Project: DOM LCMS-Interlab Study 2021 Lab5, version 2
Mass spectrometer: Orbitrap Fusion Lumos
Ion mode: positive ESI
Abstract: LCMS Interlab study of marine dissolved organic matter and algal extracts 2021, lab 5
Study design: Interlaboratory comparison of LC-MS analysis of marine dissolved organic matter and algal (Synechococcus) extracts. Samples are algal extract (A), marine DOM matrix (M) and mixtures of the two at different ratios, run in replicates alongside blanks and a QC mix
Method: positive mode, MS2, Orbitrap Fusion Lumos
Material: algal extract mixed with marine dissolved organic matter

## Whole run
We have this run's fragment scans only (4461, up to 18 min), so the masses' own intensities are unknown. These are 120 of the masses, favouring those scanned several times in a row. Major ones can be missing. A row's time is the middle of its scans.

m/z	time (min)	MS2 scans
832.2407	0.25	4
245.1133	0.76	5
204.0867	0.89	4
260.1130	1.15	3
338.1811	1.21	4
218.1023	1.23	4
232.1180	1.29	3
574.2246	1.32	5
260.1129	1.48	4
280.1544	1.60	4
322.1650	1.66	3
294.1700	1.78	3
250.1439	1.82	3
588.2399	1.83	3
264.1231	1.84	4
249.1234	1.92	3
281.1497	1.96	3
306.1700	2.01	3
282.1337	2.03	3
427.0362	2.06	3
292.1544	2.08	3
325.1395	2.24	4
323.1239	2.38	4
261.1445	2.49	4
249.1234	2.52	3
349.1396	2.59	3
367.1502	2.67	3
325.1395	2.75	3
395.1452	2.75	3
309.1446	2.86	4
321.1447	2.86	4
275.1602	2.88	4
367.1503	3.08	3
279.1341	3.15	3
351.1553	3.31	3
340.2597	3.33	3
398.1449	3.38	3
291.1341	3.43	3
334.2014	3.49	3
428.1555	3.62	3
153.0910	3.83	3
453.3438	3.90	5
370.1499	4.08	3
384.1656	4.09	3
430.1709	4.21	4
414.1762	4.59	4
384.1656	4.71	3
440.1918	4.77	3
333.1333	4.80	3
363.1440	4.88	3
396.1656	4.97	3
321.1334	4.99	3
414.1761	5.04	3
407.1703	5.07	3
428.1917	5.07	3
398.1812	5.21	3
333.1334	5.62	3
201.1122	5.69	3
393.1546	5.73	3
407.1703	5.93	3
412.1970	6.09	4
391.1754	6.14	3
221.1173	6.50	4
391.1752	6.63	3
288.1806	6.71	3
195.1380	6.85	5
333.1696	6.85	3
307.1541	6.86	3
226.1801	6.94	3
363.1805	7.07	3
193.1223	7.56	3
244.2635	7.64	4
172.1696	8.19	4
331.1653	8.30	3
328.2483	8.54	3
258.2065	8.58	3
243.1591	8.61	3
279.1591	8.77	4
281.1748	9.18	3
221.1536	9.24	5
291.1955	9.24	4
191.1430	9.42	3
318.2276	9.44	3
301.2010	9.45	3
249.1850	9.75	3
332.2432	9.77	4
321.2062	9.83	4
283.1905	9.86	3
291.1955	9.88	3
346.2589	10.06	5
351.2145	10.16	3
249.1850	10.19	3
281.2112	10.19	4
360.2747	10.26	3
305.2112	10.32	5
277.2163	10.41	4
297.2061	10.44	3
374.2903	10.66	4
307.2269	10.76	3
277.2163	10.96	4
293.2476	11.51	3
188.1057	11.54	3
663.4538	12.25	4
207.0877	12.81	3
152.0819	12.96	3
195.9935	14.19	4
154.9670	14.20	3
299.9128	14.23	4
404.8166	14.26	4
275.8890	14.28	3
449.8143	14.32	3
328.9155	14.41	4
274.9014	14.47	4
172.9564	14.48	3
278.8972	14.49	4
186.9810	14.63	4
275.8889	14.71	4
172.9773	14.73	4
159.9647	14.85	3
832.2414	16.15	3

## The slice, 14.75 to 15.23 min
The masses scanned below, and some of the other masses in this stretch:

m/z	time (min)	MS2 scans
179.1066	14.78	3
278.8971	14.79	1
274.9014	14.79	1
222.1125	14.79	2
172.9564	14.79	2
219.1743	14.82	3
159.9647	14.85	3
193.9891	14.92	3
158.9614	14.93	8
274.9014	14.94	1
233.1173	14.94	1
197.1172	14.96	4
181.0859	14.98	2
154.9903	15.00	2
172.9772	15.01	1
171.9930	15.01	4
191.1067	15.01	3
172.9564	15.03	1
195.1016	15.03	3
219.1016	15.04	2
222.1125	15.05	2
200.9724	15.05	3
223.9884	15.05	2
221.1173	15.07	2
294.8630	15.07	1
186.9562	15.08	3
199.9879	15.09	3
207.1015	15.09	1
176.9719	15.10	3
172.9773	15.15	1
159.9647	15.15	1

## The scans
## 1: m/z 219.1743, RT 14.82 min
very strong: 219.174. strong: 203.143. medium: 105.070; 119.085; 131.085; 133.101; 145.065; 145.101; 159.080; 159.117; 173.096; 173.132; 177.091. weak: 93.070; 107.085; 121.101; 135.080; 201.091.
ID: Ion formula C15H23O+; adduct and structure open. (p = 1.00).
Assigned peaks: 93.070 C7H9+; 105.070 C8H9+; 107.085 C8H11+; 119.085 C9H11+; 121.101 C9H13+ (loss of C6H10O); 131.085 C10H11+ (loss of C5H12O); 133.101 C10H13+ (loss of C5H10O); 135.080 C9H11O+ (loss of C6H12); 145.101 C11H13+ (loss of C4H10O); 159.117 C12H15+ (loss of C3H8O); 173.132 C13H17+ (loss of C2H6O); 203.143 C14H19O+ (loss of CH4); 219.174 precursor

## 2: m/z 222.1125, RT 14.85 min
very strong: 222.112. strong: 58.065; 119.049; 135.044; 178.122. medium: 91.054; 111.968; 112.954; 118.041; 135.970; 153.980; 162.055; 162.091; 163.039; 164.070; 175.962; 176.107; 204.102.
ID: Ion formula C12H16NO3+; adduct and structure open. (p = 0.98).
Assigned peaks: 58.065 C3H8N+; 91.054 C7H7+; 118.041 C8H6O+•; 119.049 C8H7O+; 135.044 C8H7O2+ (loss of C4H9NO); 162.055 C9H8NO2+ (loss of C3H8O); 162.091 C10H12NO+ (loss of C2H4O2); 163.039 C9H7O3+ (loss of C3H9N); 164.070 C9H10NO2+ (loss of C3H6O); 176.107 C11H14NO+ (loss of CH2O2); 178.122 C11H16NO+ (loss of CO2); 204.102 C12H14NO2+ (loss of H2O); 222.112 precursor

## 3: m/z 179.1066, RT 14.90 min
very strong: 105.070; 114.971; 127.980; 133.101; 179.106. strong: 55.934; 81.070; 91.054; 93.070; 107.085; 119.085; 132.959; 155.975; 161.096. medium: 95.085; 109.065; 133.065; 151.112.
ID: Ion formula C11H15O2+; adduct and structure open. (p = 1.00).
Assigned peaks: 81.070 C6H9+ (loss of C5H6O2); 91.054 C7H7+ (loss of C4H8O2); 93.070 C7H9+ (loss of C4H6O2); 95.085 C7H11+ (loss of C4H4O2); 105.070 C8H9+ (loss of C3H6O2); 107.085 C8H11+ (loss of C3H4O2); 109.065 C7H9O+ (loss of C4H6O); 119.085 C9H11+ (loss of C2H4O2); 133.065 C9H9O+ (loss of C2H6O); 133.101 C10H13+ (loss of CH2O2); 151.112 C10H15O+ (loss of CO); 161.096 C11H13O+ (loss of H2O); 179.106 precursor

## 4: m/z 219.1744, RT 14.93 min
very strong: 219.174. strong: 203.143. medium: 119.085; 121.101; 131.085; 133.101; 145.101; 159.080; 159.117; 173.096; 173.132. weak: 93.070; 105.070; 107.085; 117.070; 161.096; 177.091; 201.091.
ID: Ion formula C15H23O+; adduct and structure open. (p = 1.00).
Assigned peaks: 93.070 C7H9+; 105.070 C8H9+; 107.085 C8H11+; 117.070 C9H9+; 119.085 C9H11+; 121.101 C9H13+ (loss of C6H10O); 131.085 C10H11+ (loss of C5H12O); 133.101 C10H13+ (loss of C5H10O); 145.101 C11H13+ (loss of C4H10O); 159.117 C12H15+ (loss of C3H8O); 161.096 C11H13O+ (loss of C4H10); 173.132 C13H17+ (loss of C2H6O); 203.143 C14H19O+ (loss of CH4); 219.174 precursor

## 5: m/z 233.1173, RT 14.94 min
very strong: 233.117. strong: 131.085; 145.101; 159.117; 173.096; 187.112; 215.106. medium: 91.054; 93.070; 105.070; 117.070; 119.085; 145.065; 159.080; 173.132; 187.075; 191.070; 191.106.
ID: Ion formula C14H17O3+; adduct and structure open. (p = 1.00).
Assigned peaks: 91.054 C7H7+; 93.070 C7H9+; 105.070 C8H9+; 117.070 C9H9+; 119.085 C9H11+; 131.085 C10H11+; 145.065 C10H9O+ (loss of C4H8O2); 145.101 C11H13+ (loss of C3H4O3); 159.080 C11H11O+ (loss of C3H6O2); 159.117 C12H15+ (loss of C2H2O3); 173.096 C12H13O+ (loss of C2H4O2); 187.075 C12H11O2+ (loss of C2H6O); 187.112 C13H15O+ (loss of CH2O2); 191.070 C11H11O3+ (loss of C3H6); 191.106 C12H15O2+ (loss of C2H2O); 215.106 C14H15O2+ (loss of H2O); 233.117 precursor

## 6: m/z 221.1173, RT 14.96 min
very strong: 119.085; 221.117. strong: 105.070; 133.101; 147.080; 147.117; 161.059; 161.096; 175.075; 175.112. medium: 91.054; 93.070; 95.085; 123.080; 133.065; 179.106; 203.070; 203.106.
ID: Likely formula C13H16O3 ([M+H]+, ion C13H17O3+). (p = 0.76).
Assigned peaks: 91.054 C7H7+; 93.070 C7H9+; 95.085 C7H11+; 105.070 C8H9+; 119.085 C9H11+; 123.080 C8H11O+ (loss of C5H6O2); 133.065 C9H9O+ (loss of C4H8O2); 133.101 C10H13+ (loss of C3H4O3); 147.080 C10H11O+ (loss of C3H6O2); 147.117 C11H15+ (loss of C2H2O3); 161.059 C10H9O2+ (loss of C3H8O); 161.096 C11H13O+ (loss of C2H4O2); 175.075 C11H11O2+ (loss of C2H6O); 175.112 C12H15O+ (loss of CH2O2); 179.106 C11H15O2+ (loss of C2H2O); 203.106 C13H15O2+ (loss of H2O); 221.117 precursor

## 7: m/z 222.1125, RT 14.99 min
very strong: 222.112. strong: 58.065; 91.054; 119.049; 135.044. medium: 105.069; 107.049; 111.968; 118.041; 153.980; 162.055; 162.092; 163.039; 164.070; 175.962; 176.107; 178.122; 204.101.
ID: Ion formula C12H16NO3+; adduct and structure open. (p = 0.99).
Assigned peaks: 58.065 C3H8N+; 91.054 C7H7+; 105.069 C8H9+; 107.049 C7H7O+; 118.041 C8H6O+•; 119.049 C8H7O+; 135.044 C8H7O2+ (loss of C4H9NO); 162.055 C9H8NO2+ (loss of C3H8O); 162.092 C10H12NO+ (loss of C2H4O2); 163.039 C9H7O3+ (loss of C3H9N); 164.070 C9H10NO2+ (loss of C3H6O); 176.107 C11H14NO+ (loss of CH2O2); 178.122 C11H16NO+ (loss of CO2); 204.101 C12H14NO2+ (loss of H2O); 222.112 precursor

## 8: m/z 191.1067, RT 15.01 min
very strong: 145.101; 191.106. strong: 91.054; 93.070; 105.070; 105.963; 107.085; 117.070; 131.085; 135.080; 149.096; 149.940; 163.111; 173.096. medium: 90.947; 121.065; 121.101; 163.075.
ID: Ion formula C12H15O2+; adduct and structure open. (p = 1.00).
Assigned peaks: 91.054 C7H7+; 93.070 C7H9+ (loss of C5H6O2); 105.070 C8H9+ (loss of C4H6O2); 107.085 C8H11+ (loss of C4H4O2); 117.070 C9H9+ (loss of C3H6O2); 121.065 C8H9O+ (loss of C4H6O); 121.101 C9H13+ (loss of C3H2O2); 131.085 C10H11+ (loss of C2H4O2); 135.080 C9H11O+ (loss of C3H4O); 145.101 C11H13+ (loss of CH2O2); 149.096 C10H13O+ (loss of C2H2O); 163.075 C10H11O2+ (loss of C2H4); 163.111 C11H15O+ (loss of CO); 173.096 C12H13O+ (loss of H2O); 191.106 precursor

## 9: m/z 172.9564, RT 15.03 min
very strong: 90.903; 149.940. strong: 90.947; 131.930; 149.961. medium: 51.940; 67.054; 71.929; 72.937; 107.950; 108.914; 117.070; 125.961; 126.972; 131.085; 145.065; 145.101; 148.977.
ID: Reads as inorganic or metal-containing ion. (p = 0.80)

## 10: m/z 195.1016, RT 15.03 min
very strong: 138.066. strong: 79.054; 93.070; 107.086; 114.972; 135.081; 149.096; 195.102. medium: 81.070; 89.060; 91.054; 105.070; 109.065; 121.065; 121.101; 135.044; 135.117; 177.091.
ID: Likely formula C11H14O3 ([M+H]+, ion C11H15O3+). (p = 0.86).
Assigned peaks: 79.054 C6H7+; 81.070 C6H9+; 91.054 C7H7+; 93.070 C7H9+; 105.070 C8H9+ (loss of C3H6O3); 107.086 C8H11+ (loss of C3H4O3); 109.065 C7H9O+ (loss of C4H6O2); 121.065 C8H9O+ (loss of C3H6O2); 121.101 C9H13+ (loss of C2H2O3); 135.044 C8H7O2+ (loss of C3H8O); 135.081 C9H11O+ (loss of C2H4O2); 138.066 C8H10O2+•; 149.096 C10H13O+ (loss of CH2O2); 177.091 C11H13O2+ (loss of H2O); 195.102 precursor

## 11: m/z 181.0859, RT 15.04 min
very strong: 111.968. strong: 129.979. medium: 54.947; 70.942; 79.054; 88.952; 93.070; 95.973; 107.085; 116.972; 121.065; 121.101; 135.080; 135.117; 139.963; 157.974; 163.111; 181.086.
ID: Tentative composition C10H13O3+. Much of the strong signal is not assigned to this ion.

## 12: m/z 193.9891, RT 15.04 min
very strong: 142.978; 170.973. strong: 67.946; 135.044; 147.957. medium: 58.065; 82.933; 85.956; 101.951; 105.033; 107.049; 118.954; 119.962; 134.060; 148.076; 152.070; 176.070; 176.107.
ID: No confident formula. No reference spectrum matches.

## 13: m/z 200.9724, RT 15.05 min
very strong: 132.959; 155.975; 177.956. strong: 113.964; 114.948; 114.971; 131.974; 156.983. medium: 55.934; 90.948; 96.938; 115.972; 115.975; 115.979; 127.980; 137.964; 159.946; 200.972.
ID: Reads as inorganic or metal-containing ion. (p = 0.80)

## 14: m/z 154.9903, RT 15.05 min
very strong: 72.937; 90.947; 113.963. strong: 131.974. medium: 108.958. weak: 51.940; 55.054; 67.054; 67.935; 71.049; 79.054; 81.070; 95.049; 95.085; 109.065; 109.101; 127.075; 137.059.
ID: Reads as inorganic or metal-containing ion. (p = 0.80)

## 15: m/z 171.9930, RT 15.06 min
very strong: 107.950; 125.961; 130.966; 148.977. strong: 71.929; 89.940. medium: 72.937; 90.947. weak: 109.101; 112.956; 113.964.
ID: Reads as inorganic or metal-containing ion. (p = 0.80)

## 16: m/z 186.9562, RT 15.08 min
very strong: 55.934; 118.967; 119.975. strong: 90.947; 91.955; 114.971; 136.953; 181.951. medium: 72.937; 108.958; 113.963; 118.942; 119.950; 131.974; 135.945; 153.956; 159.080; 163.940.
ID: Reads as inorganic or metal-containing ion. (p = 0.80)

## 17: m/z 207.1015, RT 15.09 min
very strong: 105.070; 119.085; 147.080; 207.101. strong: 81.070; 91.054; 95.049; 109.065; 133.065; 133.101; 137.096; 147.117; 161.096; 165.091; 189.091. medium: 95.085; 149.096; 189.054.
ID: Ion formula C12H15O3+; adduct and structure open. (p = 1.00).
Assigned peaks: 81.070 C6H9+; 91.054 C7H7+; 95.049 C6H7O+; 95.085 C7H11+; 105.070 C8H9+; 109.065 C7H9O+ (loss of C5H6O2); 119.085 C9H11+ (loss of C3H4O3); 133.065 C9H9O+ (loss of C3H6O2); 133.101 C10H13+ (loss of C2H2O3); 137.096 C9H13O+ (loss of C3H2O2); 147.080 C10H11O+ (loss of C2H4O2); 149.096 C10H13O+ (loss of C2H2O2); 161.096 C11H13O+ (loss of CH2O2); 165.091 C10H13O2+ (loss of C2H2O); 189.091 C12H13O2+ (loss of H2O); 207.101 precursor

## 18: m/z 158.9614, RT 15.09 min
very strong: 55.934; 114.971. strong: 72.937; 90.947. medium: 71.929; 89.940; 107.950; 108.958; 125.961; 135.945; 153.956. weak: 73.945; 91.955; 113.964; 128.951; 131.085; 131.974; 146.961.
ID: Reads as salt cluster ion. (p = 0.80)

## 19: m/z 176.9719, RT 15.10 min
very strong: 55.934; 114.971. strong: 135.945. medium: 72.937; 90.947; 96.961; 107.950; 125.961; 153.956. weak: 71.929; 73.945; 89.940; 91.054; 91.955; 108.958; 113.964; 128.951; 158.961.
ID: Reads as inorganic or metal-containing ion. (p = 0.80)

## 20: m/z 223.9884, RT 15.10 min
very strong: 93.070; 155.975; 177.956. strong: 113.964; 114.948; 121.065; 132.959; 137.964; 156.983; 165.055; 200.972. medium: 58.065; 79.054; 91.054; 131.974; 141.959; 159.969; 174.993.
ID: Reads as inorganic or metal-containing ion. (p = 0.80)

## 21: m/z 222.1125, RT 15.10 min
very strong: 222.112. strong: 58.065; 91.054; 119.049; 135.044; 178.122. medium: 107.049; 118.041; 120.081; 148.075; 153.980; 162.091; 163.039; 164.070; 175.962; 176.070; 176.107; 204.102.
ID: Ion formula C12H16NO3+; adduct and structure open. (p = 1.00).
Assigned peaks: 58.065 C3H8N+; 91.054 C7H7+; 107.049 C7H7O+; 118.041 C8H6O+•; 119.049 C8H7O+; 120.081 C8H10N+; 135.044 C8H7O2+ (loss of C4H9NO); 148.075 C9H10NO+ (loss of C3H6O2); 162.091 C10H12NO+ (loss of C2H4O2); 163.039 C9H7O3+ (loss of C3H9N); 164.070 C9H10NO2+ (loss of C3H6O); 176.070 C10H10NO2+ (loss of C2H6O); 176.107 C11H14NO+ (loss of CH2O2); 178.122 C11H16NO+ (loss of CO2); 204.102 C12H14NO2+ (loss of H2O); 222.112 precursor

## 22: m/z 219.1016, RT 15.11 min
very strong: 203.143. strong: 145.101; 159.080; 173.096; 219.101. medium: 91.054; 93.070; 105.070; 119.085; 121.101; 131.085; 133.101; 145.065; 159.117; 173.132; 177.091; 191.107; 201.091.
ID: Ion formula C13H15O3+; adduct and structure open. (p = 1.00).
Assigned peaks: 91.054 C7H7+; 93.070 C7H9+; 105.070 C8H9+; 119.085 C9H11+; 121.101 C9H13+ (loss of C4H2O3); 131.085 C10H11+ (loss of C3H4O3); 133.101 C10H13+ (loss of C3H2O3); 145.065 C10H9O+ (loss of C3H6O2); 145.101 C11H13+ (loss of C2H2O3); 159.080 C11H11O+ (loss of C2H4O2); 173.096 C12H13O+ (loss of CH2O2); 177.091 C11H13O2+ (loss of C2H2O); 191.107 C12H15O2+ (loss of CO); 201.091 C13H13O2+ (loss of H2O); 219.101 precursor

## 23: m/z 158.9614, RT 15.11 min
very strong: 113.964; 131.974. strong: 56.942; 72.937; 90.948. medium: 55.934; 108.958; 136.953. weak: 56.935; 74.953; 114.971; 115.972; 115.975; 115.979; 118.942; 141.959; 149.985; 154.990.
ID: Reads as salt cluster ion. (p = 0.80)

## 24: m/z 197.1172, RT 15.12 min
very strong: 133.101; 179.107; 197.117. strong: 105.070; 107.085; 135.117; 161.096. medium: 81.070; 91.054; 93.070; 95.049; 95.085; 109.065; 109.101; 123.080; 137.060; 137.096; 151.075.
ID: [M+H]+ of C11H16O3; best candidate, uncertain: Loliolide, CC1(C)CC(O)CC2(C)OC(=O)C=C12. (p = 0.67). Class: Benzofurans.
Possible structures for C11H16O3 [M+H]+ (probability): 67% Loliolide, CC1(C)CC(O)CC2(C)OC(=O)C=C12; 33% other
Assigned peaks: 81.070 C6H9+; 91.054 C7H7+; 93.070 C7H9+; 95.049 C6H7O+; 95.085 C7H11+; 105.070 C8H9+ (loss of C3H8O3); 107.085 C8H11+ (loss of C3H6O3); 109.065 C7H9O+ (loss of C4H8O2); 109.101 C8H13+ (loss of C3H4O3); 123.080 C8H11O+ (loss of C3H6O2); 133.101 C10H13+ (loss of CH2O2 + H2O); 135.117 C10H15+ (loss of CH2O3); 137.060 C8H9O2+ (loss of C3H8O); 137.096 C9H13O+ (loss of C2H4O2); 151.075 C9H11O2+ (loss of C2H6O); 161.096 C11H13O+ (loss of 2 H2O); 179.107 C11H15O2+ (loss of H2O); 197.117 precursor

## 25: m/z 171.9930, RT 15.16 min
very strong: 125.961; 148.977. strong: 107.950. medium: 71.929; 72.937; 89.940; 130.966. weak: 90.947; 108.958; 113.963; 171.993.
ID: Reads as inorganic or metal-containing ion. (p = 0.80)

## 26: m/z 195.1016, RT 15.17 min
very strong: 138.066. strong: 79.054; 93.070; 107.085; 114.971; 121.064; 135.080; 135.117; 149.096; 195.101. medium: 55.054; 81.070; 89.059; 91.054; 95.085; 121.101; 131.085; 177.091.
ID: Likely formula C11H14O3 ([M+H]+, ion C11H15O3+). (p = 0.86).
Assigned peaks: 55.054 C4H7+; 79.054 C6H7+; 81.070 C6H9+; 91.054 C7H7+; 93.070 C7H9+; 95.085 C7H11+; 107.085 C8H11+ (loss of C3H4O3); 121.064 C8H9O+ (loss of C3H6O2); 121.101 C9H13+ (loss of C2H2O3); 131.085 C10H11+ (loss of CH2O2 + H2O); 135.080 C9H11O+ (loss of C2H4O2); 149.096 C10H13O+ (loss of CH2O2); 177.091 C11H13O2+ (loss of H2O); 195.101 precursor

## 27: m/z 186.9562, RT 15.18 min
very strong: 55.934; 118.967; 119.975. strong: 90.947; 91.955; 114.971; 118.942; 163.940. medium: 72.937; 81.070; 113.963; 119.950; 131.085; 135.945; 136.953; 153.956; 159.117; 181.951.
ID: Reads as inorganic or metal-containing ion. (p = 0.80)

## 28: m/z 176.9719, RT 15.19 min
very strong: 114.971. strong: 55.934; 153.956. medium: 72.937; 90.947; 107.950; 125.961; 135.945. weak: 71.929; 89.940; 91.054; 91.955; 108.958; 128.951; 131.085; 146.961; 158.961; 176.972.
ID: Reads as inorganic or metal-containing ion. (p = 0.80)

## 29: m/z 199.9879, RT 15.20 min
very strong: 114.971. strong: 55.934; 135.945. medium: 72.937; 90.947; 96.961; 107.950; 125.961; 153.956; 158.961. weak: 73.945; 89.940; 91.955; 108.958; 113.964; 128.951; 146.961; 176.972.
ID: Reads as inorganic or metal-containing ion. (p = 0.80)

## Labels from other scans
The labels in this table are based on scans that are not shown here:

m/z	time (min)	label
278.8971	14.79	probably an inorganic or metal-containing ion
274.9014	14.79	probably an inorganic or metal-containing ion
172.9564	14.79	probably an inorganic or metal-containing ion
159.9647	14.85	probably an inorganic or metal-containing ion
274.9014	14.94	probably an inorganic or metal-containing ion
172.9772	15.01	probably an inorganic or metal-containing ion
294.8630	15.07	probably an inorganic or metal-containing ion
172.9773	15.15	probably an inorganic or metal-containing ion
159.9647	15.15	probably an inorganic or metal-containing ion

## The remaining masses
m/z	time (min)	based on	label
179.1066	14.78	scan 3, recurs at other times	C11H15O2+ (perhaps background, or a peak's tail)
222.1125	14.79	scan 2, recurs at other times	C12H16NO3+ (perhaps background, or a peak's tail)
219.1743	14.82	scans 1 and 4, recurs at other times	C15H23O+ (perhaps background, or a peak's tail)
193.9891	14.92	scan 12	unlabelled
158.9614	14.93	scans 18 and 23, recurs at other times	probably a salt cluster ion (perhaps background, or a peak's tail)
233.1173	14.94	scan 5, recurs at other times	C14H17O3+ (perhaps background, or a peak's tail)
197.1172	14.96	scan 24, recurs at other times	tentatively Loliolide, C11H16O3 [M+H]+ (perhaps background, or a peak's tail)
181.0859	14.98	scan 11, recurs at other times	tentatively C10H13O3+ (the spectrum may be mixed) (perhaps background, or a peak's tail)
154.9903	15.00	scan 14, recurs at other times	probably an inorganic or metal-containing ion (perhaps background, or a peak's tail)
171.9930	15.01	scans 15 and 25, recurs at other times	probably an inorganic or metal-containing ion (perhaps background, or a peak's tail)
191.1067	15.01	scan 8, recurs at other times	C12H15O2+ (perhaps background, or a peak's tail)
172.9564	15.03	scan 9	probably an inorganic or metal-containing ion
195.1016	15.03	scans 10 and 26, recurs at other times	probably C11H14O3 [M+H]+ (perhaps background, or a peak's tail)
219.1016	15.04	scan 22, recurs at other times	C13H15O3+ (perhaps background, or a peak's tail)
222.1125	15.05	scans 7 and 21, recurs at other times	C12H16NO3+ (perhaps background, or a peak's tail)
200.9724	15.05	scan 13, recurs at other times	probably an inorganic or metal-containing ion (perhaps background, or a peak's tail)
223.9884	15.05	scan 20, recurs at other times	probably an inorganic or metal-containing ion (perhaps background, or a peak's tail)
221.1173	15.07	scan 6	probably C13H16O3 [M+H]+
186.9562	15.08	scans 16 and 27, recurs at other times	probably an inorganic or metal-containing ion (perhaps background, or a peak's tail)
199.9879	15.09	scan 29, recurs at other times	probably an inorganic or metal-containing ion (perhaps background, or a peak's tail)
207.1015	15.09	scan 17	C12H15O3+
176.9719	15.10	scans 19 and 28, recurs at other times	probably an inorganic or metal-containing ion (perhaps background, or a peak's tail)